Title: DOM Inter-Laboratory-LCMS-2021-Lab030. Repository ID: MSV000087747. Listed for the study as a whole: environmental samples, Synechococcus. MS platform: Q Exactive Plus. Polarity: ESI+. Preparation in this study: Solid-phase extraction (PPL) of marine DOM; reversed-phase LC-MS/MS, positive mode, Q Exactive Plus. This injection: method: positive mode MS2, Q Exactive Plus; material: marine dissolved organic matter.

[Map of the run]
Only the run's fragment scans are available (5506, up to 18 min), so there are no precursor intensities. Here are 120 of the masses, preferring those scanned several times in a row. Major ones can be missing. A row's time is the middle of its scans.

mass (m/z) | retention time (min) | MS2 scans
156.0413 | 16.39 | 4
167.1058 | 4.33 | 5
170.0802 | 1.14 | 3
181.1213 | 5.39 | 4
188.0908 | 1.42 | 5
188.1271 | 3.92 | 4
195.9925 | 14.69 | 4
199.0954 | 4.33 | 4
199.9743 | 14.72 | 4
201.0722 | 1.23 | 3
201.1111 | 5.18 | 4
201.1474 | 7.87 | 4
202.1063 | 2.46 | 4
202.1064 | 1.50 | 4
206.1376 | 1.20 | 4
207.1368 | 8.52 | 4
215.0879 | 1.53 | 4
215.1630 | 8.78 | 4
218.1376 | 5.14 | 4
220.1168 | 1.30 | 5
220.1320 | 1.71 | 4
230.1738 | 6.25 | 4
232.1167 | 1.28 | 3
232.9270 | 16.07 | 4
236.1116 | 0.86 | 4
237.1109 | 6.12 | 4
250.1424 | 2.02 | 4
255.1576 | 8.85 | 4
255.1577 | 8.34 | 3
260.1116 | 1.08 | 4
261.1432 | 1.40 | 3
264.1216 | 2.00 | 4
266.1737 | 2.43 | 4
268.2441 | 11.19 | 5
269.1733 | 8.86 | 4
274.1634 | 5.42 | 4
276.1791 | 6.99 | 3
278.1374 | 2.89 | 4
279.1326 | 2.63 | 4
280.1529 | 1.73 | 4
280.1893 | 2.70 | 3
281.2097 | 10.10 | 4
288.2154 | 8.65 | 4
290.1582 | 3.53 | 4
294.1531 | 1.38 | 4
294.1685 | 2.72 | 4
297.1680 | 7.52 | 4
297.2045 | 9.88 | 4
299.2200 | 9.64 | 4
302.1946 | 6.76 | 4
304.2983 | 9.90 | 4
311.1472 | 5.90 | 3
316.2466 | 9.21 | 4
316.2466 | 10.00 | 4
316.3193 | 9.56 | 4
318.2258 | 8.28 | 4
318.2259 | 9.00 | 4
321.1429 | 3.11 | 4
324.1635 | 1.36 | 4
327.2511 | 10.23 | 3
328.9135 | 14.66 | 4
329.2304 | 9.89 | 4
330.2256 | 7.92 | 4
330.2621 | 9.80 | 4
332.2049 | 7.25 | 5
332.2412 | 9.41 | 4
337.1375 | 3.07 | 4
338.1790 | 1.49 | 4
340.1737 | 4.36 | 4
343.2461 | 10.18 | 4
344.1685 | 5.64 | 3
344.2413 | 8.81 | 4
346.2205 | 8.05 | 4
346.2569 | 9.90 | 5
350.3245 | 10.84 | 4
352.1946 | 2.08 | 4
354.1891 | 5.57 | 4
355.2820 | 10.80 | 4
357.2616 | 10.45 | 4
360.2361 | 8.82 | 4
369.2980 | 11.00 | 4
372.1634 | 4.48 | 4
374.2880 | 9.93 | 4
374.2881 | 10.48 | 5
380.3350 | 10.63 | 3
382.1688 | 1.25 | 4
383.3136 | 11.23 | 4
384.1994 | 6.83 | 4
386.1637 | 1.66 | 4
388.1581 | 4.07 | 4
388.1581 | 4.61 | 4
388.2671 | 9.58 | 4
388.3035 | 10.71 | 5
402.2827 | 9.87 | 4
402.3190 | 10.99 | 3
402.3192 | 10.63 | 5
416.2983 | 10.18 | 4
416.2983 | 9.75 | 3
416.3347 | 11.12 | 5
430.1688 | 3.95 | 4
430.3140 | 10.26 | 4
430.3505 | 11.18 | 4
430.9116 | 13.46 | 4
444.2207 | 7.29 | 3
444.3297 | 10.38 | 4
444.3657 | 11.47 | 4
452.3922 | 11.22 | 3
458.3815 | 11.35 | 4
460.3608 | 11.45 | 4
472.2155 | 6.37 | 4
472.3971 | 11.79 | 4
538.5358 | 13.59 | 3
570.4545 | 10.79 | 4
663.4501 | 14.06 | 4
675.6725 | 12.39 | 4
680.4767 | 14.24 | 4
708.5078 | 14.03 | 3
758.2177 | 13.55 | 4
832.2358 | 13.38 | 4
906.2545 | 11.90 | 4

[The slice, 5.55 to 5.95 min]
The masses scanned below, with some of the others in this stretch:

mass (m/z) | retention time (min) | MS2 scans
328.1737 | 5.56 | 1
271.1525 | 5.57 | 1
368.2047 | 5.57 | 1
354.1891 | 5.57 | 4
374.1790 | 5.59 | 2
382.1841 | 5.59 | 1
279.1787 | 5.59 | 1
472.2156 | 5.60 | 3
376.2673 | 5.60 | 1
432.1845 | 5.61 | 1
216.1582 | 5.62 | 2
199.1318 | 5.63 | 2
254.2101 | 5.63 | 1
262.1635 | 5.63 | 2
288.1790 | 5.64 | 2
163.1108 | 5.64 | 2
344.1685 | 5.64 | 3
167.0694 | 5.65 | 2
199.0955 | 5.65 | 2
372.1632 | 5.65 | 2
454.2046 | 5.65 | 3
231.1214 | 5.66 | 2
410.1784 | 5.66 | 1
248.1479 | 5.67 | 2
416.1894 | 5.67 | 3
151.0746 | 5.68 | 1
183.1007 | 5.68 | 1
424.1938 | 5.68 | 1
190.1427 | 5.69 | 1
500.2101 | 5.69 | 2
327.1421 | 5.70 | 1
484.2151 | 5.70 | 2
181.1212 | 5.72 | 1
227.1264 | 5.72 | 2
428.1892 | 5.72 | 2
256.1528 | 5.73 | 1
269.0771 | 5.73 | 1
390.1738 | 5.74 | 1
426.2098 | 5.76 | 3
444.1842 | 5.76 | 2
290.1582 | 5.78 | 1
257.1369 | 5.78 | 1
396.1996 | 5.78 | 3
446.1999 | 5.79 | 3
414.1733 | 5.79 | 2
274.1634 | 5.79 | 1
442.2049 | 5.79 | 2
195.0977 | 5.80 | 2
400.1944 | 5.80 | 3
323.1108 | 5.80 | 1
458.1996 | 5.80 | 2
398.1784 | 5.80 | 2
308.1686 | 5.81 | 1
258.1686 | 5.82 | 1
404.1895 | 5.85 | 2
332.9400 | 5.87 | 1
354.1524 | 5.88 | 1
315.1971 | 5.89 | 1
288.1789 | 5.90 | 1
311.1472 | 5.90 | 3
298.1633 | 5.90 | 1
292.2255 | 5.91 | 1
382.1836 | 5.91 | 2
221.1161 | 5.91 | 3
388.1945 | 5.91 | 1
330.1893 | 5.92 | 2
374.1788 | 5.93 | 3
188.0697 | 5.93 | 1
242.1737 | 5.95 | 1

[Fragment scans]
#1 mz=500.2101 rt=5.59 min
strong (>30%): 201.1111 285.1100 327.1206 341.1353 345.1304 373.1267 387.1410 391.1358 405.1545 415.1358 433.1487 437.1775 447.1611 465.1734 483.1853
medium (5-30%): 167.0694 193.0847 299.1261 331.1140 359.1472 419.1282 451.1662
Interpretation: Likely formula C23H30O11 ([M+NH4]+, ion C23H34NO11+).
Peak assignments:
- 465.1734 = C23H29O10+
- 437.1775 = C22H29O9+
- 415.1358 = C22H23O8+
- 391.1358 = C20H23O8+
- 387.1410 = C21H23O7+
- 373.1267 = C20H21O7+
- 359.1472 = C20H23O6+
- 201.1111 = C10H17O4+
- 193.0847 = C11H13O3+
- 167.0694 = C9H11O3+

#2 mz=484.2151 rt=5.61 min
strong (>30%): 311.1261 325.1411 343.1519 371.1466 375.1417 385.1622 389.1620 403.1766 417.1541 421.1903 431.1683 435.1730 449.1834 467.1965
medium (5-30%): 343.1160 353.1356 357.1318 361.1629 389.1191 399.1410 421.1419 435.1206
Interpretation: Likely formula C23H30O10 ([M+NH4]+, ion C23H34NO10+).

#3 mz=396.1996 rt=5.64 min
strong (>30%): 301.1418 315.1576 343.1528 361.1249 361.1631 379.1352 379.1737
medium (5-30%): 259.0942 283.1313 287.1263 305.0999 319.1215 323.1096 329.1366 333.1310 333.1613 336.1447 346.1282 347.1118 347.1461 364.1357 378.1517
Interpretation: Neutral losses: NH3 to 379.1737, H2O + NH3 to 361.1631. Formula: undetermined. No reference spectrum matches.

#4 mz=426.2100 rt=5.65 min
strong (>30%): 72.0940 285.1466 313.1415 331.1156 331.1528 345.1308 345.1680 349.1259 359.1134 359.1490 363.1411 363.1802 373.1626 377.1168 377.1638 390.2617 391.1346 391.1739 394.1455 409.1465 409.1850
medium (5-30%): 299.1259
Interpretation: Likely formula C21H28O8 ([M+NH4]+, ion C21H32NO8+).

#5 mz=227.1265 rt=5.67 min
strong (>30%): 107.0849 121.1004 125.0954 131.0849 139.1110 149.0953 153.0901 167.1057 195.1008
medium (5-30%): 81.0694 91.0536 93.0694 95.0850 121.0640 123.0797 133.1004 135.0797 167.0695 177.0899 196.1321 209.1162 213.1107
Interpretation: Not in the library, but it fragments like Methyl jasmonate (CCC=CCC1C(=O)CCC1CC(=O)OC) offset by +1.9793 = +O -CH2. Likely C12H18O4, observed as [M+H]+. Treat the relationship as a lead only.
Peak assignments:
- 209.1162 = C12H17O3+
- 195.1008 = C11H15O3+
- 177.0899 = C11H13O2+
- 167.1057 = C10H15O2+
- 167.0695 = C9H11O3+
- 153.0901 = C9H13O2+
- 149.0953 = C10H13O+
- 135.0797 = C9H11O+
- 133.1004 = C10H13+
- 131.0849 = C10H11+
- 125.0954 = C8H13O+
- 123.0797 = C8H11O+
- 121.1004 = C9H13+
- 121.0640 = C8H9O+
- 107.0849 = C8H11+
- 95.0850 = C7H11+
- 93.0694 = C7H9+
- 91.0536 = C7H7+
- 81.0694 = C6H9+

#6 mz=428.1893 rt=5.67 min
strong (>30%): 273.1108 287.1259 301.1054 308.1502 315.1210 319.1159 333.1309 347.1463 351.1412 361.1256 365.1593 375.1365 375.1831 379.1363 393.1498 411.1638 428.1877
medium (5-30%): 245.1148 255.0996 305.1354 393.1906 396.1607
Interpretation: Likely formula C20H26O9 ([M+NH4]+, ion C20H30NO9+).
Peak assignments:
- 428.1877 = C20H30NO9+ (precursor)
- 411.1638 = C20H27O9+
- 379.1363 = C19H23O8+
- 361.1256 = C19H21O7+
- 351.1412 = C18H23O7+
- 347.1463 = C19H23O6+
- 333.1309 = C18H21O6+
- 319.1159 = C17H19O6+
- 315.1210 = C18H19O5+
- 301.1054 = C17H17O5+
- 287.1259 = C17H19O4+

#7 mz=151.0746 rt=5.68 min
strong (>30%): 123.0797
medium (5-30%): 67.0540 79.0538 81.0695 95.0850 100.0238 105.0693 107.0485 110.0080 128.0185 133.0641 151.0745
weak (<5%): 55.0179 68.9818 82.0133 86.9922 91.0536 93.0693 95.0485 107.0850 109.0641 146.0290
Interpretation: Composition C9H11O2+; not identified further.
Peak assignments:
- 151.0745 = C9H11O2+ (precursor)
- 133.0641 = C9H9O+
- 123.0797 = C8H11O+
- 107.0485 = C7H7O+
- 105.0693 = C8H9+
- 95.0850 = C7H11+
- 95.0485 = C6H7O+
- 93.0693 = C7H9+
- 81.0695 = C6H9+
- 79.0538 = C6H7+
- 67.0540 = C5H7+
- 55.0179 = C3H3O+

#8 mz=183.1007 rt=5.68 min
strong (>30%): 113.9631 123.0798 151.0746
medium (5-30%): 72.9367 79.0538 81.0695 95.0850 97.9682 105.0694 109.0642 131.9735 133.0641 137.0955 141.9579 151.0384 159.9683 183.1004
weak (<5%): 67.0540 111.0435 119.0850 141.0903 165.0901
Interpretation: Composition C10H15O3+; not identified further.
Peak assignments:
- 183.1004 = C10H15O3+ (precursor)
- 165.0901 = C10H13O2+
- 151.0746 = C9H11O2+
- 141.0903 = C8H13O2+
- 137.0955 = C9H13O+
- 133.0641 = C9H9O+
- 123.0798 = C8H11O+
- 119.0850 = C9H11+
- 111.0435 = C6H7O2+
- 109.0642 = C7H9O+
- 105.0694 = C8H9+
- 95.0850 = C7H11+
- 81.0695 = C6H9+
- 79.0538 = C6H7+
- 67.0540 = C5H7+

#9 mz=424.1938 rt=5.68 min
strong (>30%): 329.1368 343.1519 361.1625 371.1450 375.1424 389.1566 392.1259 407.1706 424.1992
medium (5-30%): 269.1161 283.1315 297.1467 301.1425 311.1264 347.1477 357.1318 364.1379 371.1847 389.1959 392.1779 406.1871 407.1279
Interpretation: Neutral losses: H2O + NH3 to 389.1566. Formula: undetermined. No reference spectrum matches.

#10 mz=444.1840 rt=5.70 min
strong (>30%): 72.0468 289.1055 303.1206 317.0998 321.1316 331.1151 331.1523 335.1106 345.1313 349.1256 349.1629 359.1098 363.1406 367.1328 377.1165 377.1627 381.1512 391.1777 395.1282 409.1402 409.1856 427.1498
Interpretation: Likely formula C20H26O10 ([M+NH4]+, ion C20H30NO10+).

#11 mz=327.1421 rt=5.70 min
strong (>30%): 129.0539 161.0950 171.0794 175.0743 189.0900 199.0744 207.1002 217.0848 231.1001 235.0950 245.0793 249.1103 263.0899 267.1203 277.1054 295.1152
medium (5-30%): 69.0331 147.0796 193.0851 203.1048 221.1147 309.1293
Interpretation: Composition C16H23O7+; not identified further.
Peak assignments:
- 295.1152 = C15H19O6+
- 277.1054 = C15H17O5+
- 267.1203 = C14H19O5+
- 263.0899 = C14H15O5+
- 249.1103 = C14H17O4+
- 245.0793 = C14H13O4+
- 235.0950 = C13H15O4+
- 231.1001 = C14H15O3+
- 217.0848 = C13H13O3+
- 207.1002 = C12H15O3+
- 203.1048 = C13H15O2+
- 199.0744 = C13H11O2+
- 193.0851 = C11H13O3+
- 189.0900 = C12H13O2+
- 175.0743 = C11H11O2+
- 171.0794 = C12H11O+
- 161.0950 = C11H13O+
- 147.0796 = C10H11O+
- 129.0539 = C6H9O3+
- 69.0331 = C4H5O+

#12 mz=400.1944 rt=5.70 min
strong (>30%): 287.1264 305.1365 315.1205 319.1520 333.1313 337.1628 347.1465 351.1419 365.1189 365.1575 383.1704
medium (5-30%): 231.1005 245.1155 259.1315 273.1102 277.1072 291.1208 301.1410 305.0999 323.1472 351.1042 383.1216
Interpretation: Likely formula C19H26O8 ([M+NH4]+, ion C19H30NO8+).
Peak assignments:
- 365.1575 = C19H25O7+
- 351.1419 = C18H23O7+
- 347.1465 = C19H23O6+
- 337.1628 = C18H25O6+
- 333.1313 = C18H21O6+
- 323.1472 = C17H23O6+
- 319.1520 = C18H23O5+
- 315.1205 = C18H19O5+
- 305.1365 = C17H21O5+
- 305.0999 = C16H17O6+
- 301.1410 = C18H21O4+
- 291.1208 = C16H19O5+
- 287.1264 = C17H19O4+
- 273.1102 = C16H17O4+
- 259.1315 = C16H19O3+

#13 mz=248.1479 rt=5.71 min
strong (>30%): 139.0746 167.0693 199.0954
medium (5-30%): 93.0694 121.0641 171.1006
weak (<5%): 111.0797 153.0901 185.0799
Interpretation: Likely formula C11H18O5 ([M+NH4]+, ion C11H22NO5+). Likely class: Keto acids and derivatives.
Peak assignments:
- 199.0954 = C10H15O4+
- 171.1006 = C9H15O3+
- 167.0693 = C9H11O3+
- 153.0901 = C9H13O2+
- 139.0746 = C8H11O2+
- 121.0641 = C8H9O+
- 111.0797 = C7H11O+
- 93.0694 = C7H9+

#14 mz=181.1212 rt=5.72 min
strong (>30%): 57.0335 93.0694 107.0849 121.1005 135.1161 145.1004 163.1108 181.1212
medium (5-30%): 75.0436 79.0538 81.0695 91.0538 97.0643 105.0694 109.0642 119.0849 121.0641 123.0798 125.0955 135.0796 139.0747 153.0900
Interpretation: Composition C11H17O2+; not identified further. Likely class: Benzofurans. May be an in-source fragment.
Peak assignments:
- 181.1212 = C11H17O2+ (precursor)
- 163.1108 = C11H15O+
- 153.0900 = C9H13O2+
- 145.1004 = C11H13+
- 139.0747 = C8H11O2+
- 135.1161 = C10H15+
- 135.0796 = C9H11O+
- 125.0955 = C8H13O+
- 123.0798 = C8H11O+
- 121.1005 = C9H13+
- 121.0641 = C8H9O+
- 119.0849 = C9H11+
- 109.0642 = C7H9O+
- 107.0849 = C8H11+
- 105.0694 = C8H9+
- 97.0643 = C6H9O+
- 93.0694 = C7H9+
- 91.0538 = C7H7+
- 81.0695 = C6H9+
- 79.0538 = C6H7+
- 75.0436 = C3H7O2+
- 57.0335 = C3H5O+

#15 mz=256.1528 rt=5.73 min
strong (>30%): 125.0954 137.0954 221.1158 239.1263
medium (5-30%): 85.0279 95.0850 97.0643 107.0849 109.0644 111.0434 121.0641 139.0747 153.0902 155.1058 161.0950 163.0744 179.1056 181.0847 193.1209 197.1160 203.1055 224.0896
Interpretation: Composition C13H22NO4+; not identified further.
Peak assignments:
- 239.1263 = C13H19O4+
- 221.1158 = C13H17O3+
- 203.1055 = C13H15O2+
- 197.1160 = C11H17O3+
- 193.1209 = C12H17O2+
- 181.0847 = C10H13O3+
- 179.1056 = C11H15O2+
- 163.0744 = C10H11O2+
- 161.0950 = C11H13O+
- 155.1058 = C9H15O2+
- 153.0902 = C9H13O2+
- 139.0747 = C8H11O2+
- 137.0954 = C9H13O+
- 125.0954 = C8H13O+
- 121.0641 = C8H9O+
- 111.0434 = C6H7O2+
- 109.0644 = C7H9O+
- 107.0849 = C8H11+
- 97.0643 = C6H9O+
- 95.0850 = C7H11+
- 85.0279 = C4H5O2+

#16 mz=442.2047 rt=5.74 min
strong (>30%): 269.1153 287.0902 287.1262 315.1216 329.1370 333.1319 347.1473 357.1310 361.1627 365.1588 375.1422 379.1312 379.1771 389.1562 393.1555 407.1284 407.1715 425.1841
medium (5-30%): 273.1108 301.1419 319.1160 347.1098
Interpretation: Composition C21H32NO9+; not identified further. This scan alone may not settle the call.

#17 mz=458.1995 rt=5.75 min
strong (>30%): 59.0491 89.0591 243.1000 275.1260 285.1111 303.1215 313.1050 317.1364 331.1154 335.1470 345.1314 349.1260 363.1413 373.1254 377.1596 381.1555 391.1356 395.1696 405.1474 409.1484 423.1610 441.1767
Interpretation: Likely formula C21H28O10 ([M+NH4]+, ion C21H32NO10+).
Peak assignments:
- 391.1356 = C20H23O8+
- 373.1254 = C20H21O7+
- 363.1413 = C19H23O7+
- 349.1260 = C18H21O7+
- 345.1314 = C19H21O6+
- 335.1470 = C18H23O6+
- 331.1154 = C18H19O6+
- 317.1364 = C18H21O5+
- 313.1050 = C18H17O5+
- 275.1260 = C16H19O4+
- 243.1000 = C15H15O3+
- 89.0591 = C4H9O2+
- 59.0491 = C3H7O+

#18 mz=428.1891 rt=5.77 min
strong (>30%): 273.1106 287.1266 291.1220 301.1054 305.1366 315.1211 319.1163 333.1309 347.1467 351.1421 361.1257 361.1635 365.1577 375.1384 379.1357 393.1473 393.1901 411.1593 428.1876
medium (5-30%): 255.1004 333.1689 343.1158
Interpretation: Likely formula C20H26O9 ([M+NH4]+, ion C20H30NO9+).
Peak assignments:
- 428.1876 = C20H30NO9+ (precursor)
- 379.1357 = C19H23O8+
- 365.1577 = C19H25O7+
- 361.1257 = C19H21O7+
- 351.1421 = C18H23O7+
- 347.1467 = C19H23O6+
- 343.1158 = C19H19O6+
- 333.1309 = C18H21O6+
- 319.1163 = C17H19O6+
- 315.1211 = C18H19O5+
- 305.1366 = C17H21O5+
- 301.1054 = C17H17O5+
- 291.1220 = C16H19O5+
- 287.1266 = C17H19O4+

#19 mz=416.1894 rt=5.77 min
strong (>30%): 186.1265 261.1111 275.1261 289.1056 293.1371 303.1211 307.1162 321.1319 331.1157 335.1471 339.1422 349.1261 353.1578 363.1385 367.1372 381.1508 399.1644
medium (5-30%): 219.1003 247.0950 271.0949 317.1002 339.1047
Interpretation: Composition C19H30NO9+; not identified further.
Peak assignments:
- 367.1372 = C18H23O8+
- 353.1578 = C18H25O7+
- 349.1261 = C18H21O7+
- 339.1422 = C17H23O7+
- 339.1047 = C16H19O8+
- 335.1471 = C18H23O6+
- 331.1157 = C18H19O6+
- 321.1319 = C17H21O6+
- 317.1002 = C17H17O6+
- 307.1162 = C16H19O6+
- 303.1211 = C17H19O5+
- 293.1371 = C16H21O5+
- 289.1056 = C16H17O5+
- 275.1261 = C16H19O4+
- 271.0949 = C16H15O4+
- 219.1003 = C13H15O3+
- 186.1265 = C13H16N+

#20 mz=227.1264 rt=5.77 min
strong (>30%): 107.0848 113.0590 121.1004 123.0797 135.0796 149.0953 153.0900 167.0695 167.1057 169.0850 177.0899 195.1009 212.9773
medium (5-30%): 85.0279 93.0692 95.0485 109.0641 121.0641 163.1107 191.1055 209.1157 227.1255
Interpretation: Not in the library, but it fragments like Methyl jasmonate (CCC=CCC1C(=O)CCC1CC(=O)OC) offset by +1.9793 = +O -CH2. Ion C12H19O4+, neutral C12H18O4. The link is tentative.
Peak assignments:
- 227.1255 = C12H19O4+ (precursor)
- 209.1157 = C12H17O3+
- 195.1009 = C11H15O3+
- 191.1055 = C12H15O2+
- 177.0899 = C11H13O2+
- 169.0850 = C9H13O3+
- 167.1057 = C10H15O2+
- 167.0695 = C9H11O3+
- 163.1107 = C11H15O+
- 153.0900 = C9H13O2+
- 149.0953 = C10H13O+
- 135.0796 = C9H11O+
- 123.0797 = C8H11O+
- 121.1004 = C9H13+
- 121.0641 = C8H9O+
- 113.0590 = C6H9O2+
- 109.0641 = C7H9O+
- 107.0848 = C8H11+
- 95.0485 = C6H7O+
- 93.0692 = C7H9+
- 85.0279 = C4H5O2+

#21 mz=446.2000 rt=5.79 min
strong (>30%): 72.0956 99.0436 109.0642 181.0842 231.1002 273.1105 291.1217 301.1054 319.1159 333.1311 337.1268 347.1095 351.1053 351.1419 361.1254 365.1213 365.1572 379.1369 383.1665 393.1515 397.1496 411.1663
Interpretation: Likely formula C20H28O10 ([M+NH4]+, ion C20H32NO10+).
Peak assignments:
- 393.1515 = C20H25O8+
- 379.1369 = C19H23O8+
- 365.1572 = C19H25O7+
- 365.1213 = C18H21O8+
- 361.1254 = C19H21O7+
- 351.1419 = C18H23O7+
- 351.1053 = C17H19O8+
- 337.1268 = C17H21O7+
- 333.1311 = C18H21O6+
- 319.1159 = C17H19O6+
- 301.1054 = C17H17O5+
- 231.1002 = C14H15O3+
- 181.0842 = C10H13O3+
- 109.0642 = C7H9O+
- 99.0436 = C5H7O2+

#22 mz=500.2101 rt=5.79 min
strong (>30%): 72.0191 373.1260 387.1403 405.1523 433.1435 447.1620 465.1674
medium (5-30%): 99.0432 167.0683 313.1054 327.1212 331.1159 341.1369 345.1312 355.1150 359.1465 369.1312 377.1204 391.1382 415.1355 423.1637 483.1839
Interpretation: Likely formula C23H30O11 ([M+NH4]+, ion C23H34NO11+).

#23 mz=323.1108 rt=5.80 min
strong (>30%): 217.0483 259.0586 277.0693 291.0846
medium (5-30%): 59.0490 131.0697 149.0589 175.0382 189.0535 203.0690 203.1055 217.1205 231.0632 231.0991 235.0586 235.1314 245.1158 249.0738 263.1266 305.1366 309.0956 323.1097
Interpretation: Composition C16H19O7+; not identified further.
Peak assignments:
- 323.1097 = C16H19O7+ (precursor)
- 309.0956 = C15H17O7+
- 291.0846 = C15H15O6+
- 277.0693 = C14H13O6+
- 259.0586 = C14H11O5+
- 249.0738 = C13H13O5+
- 245.1158 = C15H17O3+
- 235.1314 = C14H19O3+
- 235.0586 = C12H11O5+
- 231.0632 = C13H11O4+
- 217.1205 = C14H17O2+
- 217.0483 = C12H9O4+
- 203.1055 = C13H15O2+
- 203.0690 = C12H11O3+
- 189.0535 = C11H9O3+
- 175.0382 = C10H7O3+
- 149.0589 = C9H9O2+
- 131.0697 = C6H11O3+
- 59.0490 = C3H7O+

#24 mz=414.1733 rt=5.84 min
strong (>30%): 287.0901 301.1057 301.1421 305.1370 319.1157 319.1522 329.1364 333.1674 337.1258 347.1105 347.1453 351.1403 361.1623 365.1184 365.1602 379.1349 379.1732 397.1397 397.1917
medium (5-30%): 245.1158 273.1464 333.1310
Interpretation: Composition C19H28NO9+; not identified further.
Peak assignments:
- 347.1105 = C18H19O7+
- 337.1258 = C17H21O7+
- 333.1310 = C18H21O6+
- 319.1522 = C18H23O5+
- 319.1157 = C17H19O6+
- 305.1370 = C17H21O5+
- 301.1421 = C18H21O4+
- 301.1057 = C17H17O5+
- 287.0901 = C16H15O5+
- 273.1464 = C17H21O3+
- 245.1158 = C15H17O3+

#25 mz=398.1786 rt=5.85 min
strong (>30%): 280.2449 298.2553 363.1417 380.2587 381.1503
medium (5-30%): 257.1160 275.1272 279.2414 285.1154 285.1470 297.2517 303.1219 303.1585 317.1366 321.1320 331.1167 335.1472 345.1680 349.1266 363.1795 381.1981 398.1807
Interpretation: Composition C19H28NO8+; not identified further. This scan alone may not settle the call.

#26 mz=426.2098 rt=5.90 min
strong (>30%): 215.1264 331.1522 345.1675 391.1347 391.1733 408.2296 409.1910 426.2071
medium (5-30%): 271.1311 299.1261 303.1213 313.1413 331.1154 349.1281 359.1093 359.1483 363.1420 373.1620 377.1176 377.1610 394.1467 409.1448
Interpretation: Neutral losses: H2O + NH3 to 391.1733. Formula: undetermined. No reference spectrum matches.

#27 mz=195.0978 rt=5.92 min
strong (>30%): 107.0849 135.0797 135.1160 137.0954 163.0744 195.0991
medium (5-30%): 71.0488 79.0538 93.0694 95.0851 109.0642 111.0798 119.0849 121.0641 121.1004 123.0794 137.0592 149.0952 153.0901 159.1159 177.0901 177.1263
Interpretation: Ion formula probably C9H16NaO3+. The call may need more than this one scan.
Peak assignments:
- 195.0991 = C9H16NaO3+ (precursor)
- 153.0901 = C9H13O2+
- 137.0954 = C9H13O+
- 135.0797 = C9H11O+
- 123.0794 = C8H11O+
- 121.1004 = C9H13+
- 121.0641 = C8H9O+
- 119.0849 = C9H11+
- 111.0798 = C7H11O+
- 109.0642 = C7H9O+
- 107.0849 = C8H11+
- 95.0851 = C7H11+
- 93.0694 = C7H9+
- 79.0538 = C6H7+
- 71.0488 = C4H7O+

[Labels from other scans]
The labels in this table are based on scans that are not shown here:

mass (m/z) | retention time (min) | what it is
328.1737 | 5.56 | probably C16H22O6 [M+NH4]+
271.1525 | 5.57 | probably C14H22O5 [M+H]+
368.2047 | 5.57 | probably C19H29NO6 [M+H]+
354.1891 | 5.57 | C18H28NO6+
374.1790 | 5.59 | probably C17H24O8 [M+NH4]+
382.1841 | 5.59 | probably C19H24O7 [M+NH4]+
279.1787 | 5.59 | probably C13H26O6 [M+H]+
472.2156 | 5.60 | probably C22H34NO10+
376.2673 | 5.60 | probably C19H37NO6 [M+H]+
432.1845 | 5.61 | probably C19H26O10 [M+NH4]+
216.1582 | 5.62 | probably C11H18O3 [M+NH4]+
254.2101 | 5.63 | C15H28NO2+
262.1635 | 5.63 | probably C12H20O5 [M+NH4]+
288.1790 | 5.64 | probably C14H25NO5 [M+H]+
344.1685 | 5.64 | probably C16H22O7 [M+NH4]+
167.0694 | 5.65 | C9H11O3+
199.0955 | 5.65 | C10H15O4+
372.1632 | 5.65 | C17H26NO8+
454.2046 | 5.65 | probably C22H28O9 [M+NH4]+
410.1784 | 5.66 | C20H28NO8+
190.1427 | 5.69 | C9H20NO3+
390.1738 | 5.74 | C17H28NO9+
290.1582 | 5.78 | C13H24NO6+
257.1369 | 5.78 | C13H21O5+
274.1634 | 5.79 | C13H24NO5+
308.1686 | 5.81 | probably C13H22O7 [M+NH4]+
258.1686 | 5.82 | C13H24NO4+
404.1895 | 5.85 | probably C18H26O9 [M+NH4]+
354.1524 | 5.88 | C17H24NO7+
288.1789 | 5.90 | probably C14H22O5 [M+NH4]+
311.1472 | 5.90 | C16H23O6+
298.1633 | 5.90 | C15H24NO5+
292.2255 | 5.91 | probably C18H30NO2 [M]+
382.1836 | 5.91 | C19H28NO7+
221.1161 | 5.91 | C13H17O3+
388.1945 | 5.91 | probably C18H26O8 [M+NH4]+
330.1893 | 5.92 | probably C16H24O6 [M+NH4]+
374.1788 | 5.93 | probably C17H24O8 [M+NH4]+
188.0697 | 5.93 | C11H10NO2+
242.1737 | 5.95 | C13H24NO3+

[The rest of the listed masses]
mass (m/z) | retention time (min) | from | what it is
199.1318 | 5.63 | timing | probably [M+H]+ of the molecule that gives 216.1582 (C11H18O3)
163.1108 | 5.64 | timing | probably [M+H-2H2O]+ of the molecule that gives 216.1582 (C11H18O3)
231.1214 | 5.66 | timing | probably [M+H]+ of the molecule that gives 248.1479 (C11H18O5)
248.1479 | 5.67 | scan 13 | probably C11H18O5 [M+NH4]+
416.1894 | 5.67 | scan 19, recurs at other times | C19H30NO9+ (perhaps background, or a peak's tail)
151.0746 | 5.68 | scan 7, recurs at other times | C9H11O2+ (perhaps background, or a peak's tail)
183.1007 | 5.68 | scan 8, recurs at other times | C10H15O3+ (perhaps background, or a peak's tail)
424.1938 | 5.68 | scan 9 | unknown
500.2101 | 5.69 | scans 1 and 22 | probably C23H30O11 [M+NH4]+
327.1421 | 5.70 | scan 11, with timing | probably [M+H]+ of the molecule that gives 344.1685 (C16H22O7)
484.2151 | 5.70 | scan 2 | probably C23H30O10 [M+NH4]+
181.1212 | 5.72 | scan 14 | C11H17O2+
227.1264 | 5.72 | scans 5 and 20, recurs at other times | probably C12H18O4 [M+H]+ (perhaps background, or a peak's tail)
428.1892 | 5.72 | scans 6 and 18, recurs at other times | probably C20H26O9 [M+NH4]+ (perhaps background, or a peak's tail)
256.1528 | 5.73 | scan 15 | C13H22NO4+
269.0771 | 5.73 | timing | probably [M+K]+ of the molecule that gives 248.1479 (C11H18O5)
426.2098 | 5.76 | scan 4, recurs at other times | probably C21H28O8 [M+NH4]+ (perhaps background, or a peak's tail)
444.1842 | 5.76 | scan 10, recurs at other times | probably C20H26O10 [M+NH4]+ (perhaps background, or a peak's tail)
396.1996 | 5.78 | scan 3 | unknown
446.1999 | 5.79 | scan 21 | probably C20H28O10 [M+NH4]+
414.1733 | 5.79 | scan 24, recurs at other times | C19H28NO9+ (perhaps background, or a peak's tail)
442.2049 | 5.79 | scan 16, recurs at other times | probably C21H32NO9+ (perhaps background, or a peak's tail)
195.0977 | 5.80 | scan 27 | tentatively C9H16NaO3+
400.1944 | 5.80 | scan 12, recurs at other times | probably C19H26O8 [M+NH4]+ (perhaps background, or a peak's tail)
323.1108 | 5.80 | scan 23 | C16H19O7+
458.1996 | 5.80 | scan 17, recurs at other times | probably C21H28O10 [M+NH4]+ (perhaps background, or a peak's tail)
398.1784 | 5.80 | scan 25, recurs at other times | probably C19H28NO8+ (perhaps background, or a peak's tail)
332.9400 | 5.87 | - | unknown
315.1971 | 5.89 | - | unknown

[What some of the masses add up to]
- At 5.62 min, 3 masses probably come from one molecule, C11H18O3: 216.1582 [M+NH4]+, 199.1318 [M+H]+ and 163.1108 [M+H-2H2O]+.
- At 5.64 min, 2 masses probably come from one molecule, C16H22O7: 344.1685 [M+NH4]+ and 327.1421 [M+H]+.
- At 5.67 min, 3 masses probably come from one molecule, C11H18O5: 248.1479 [M+NH4]+, 231.1214 [M+H]+ and 269.0771 [M+K]+.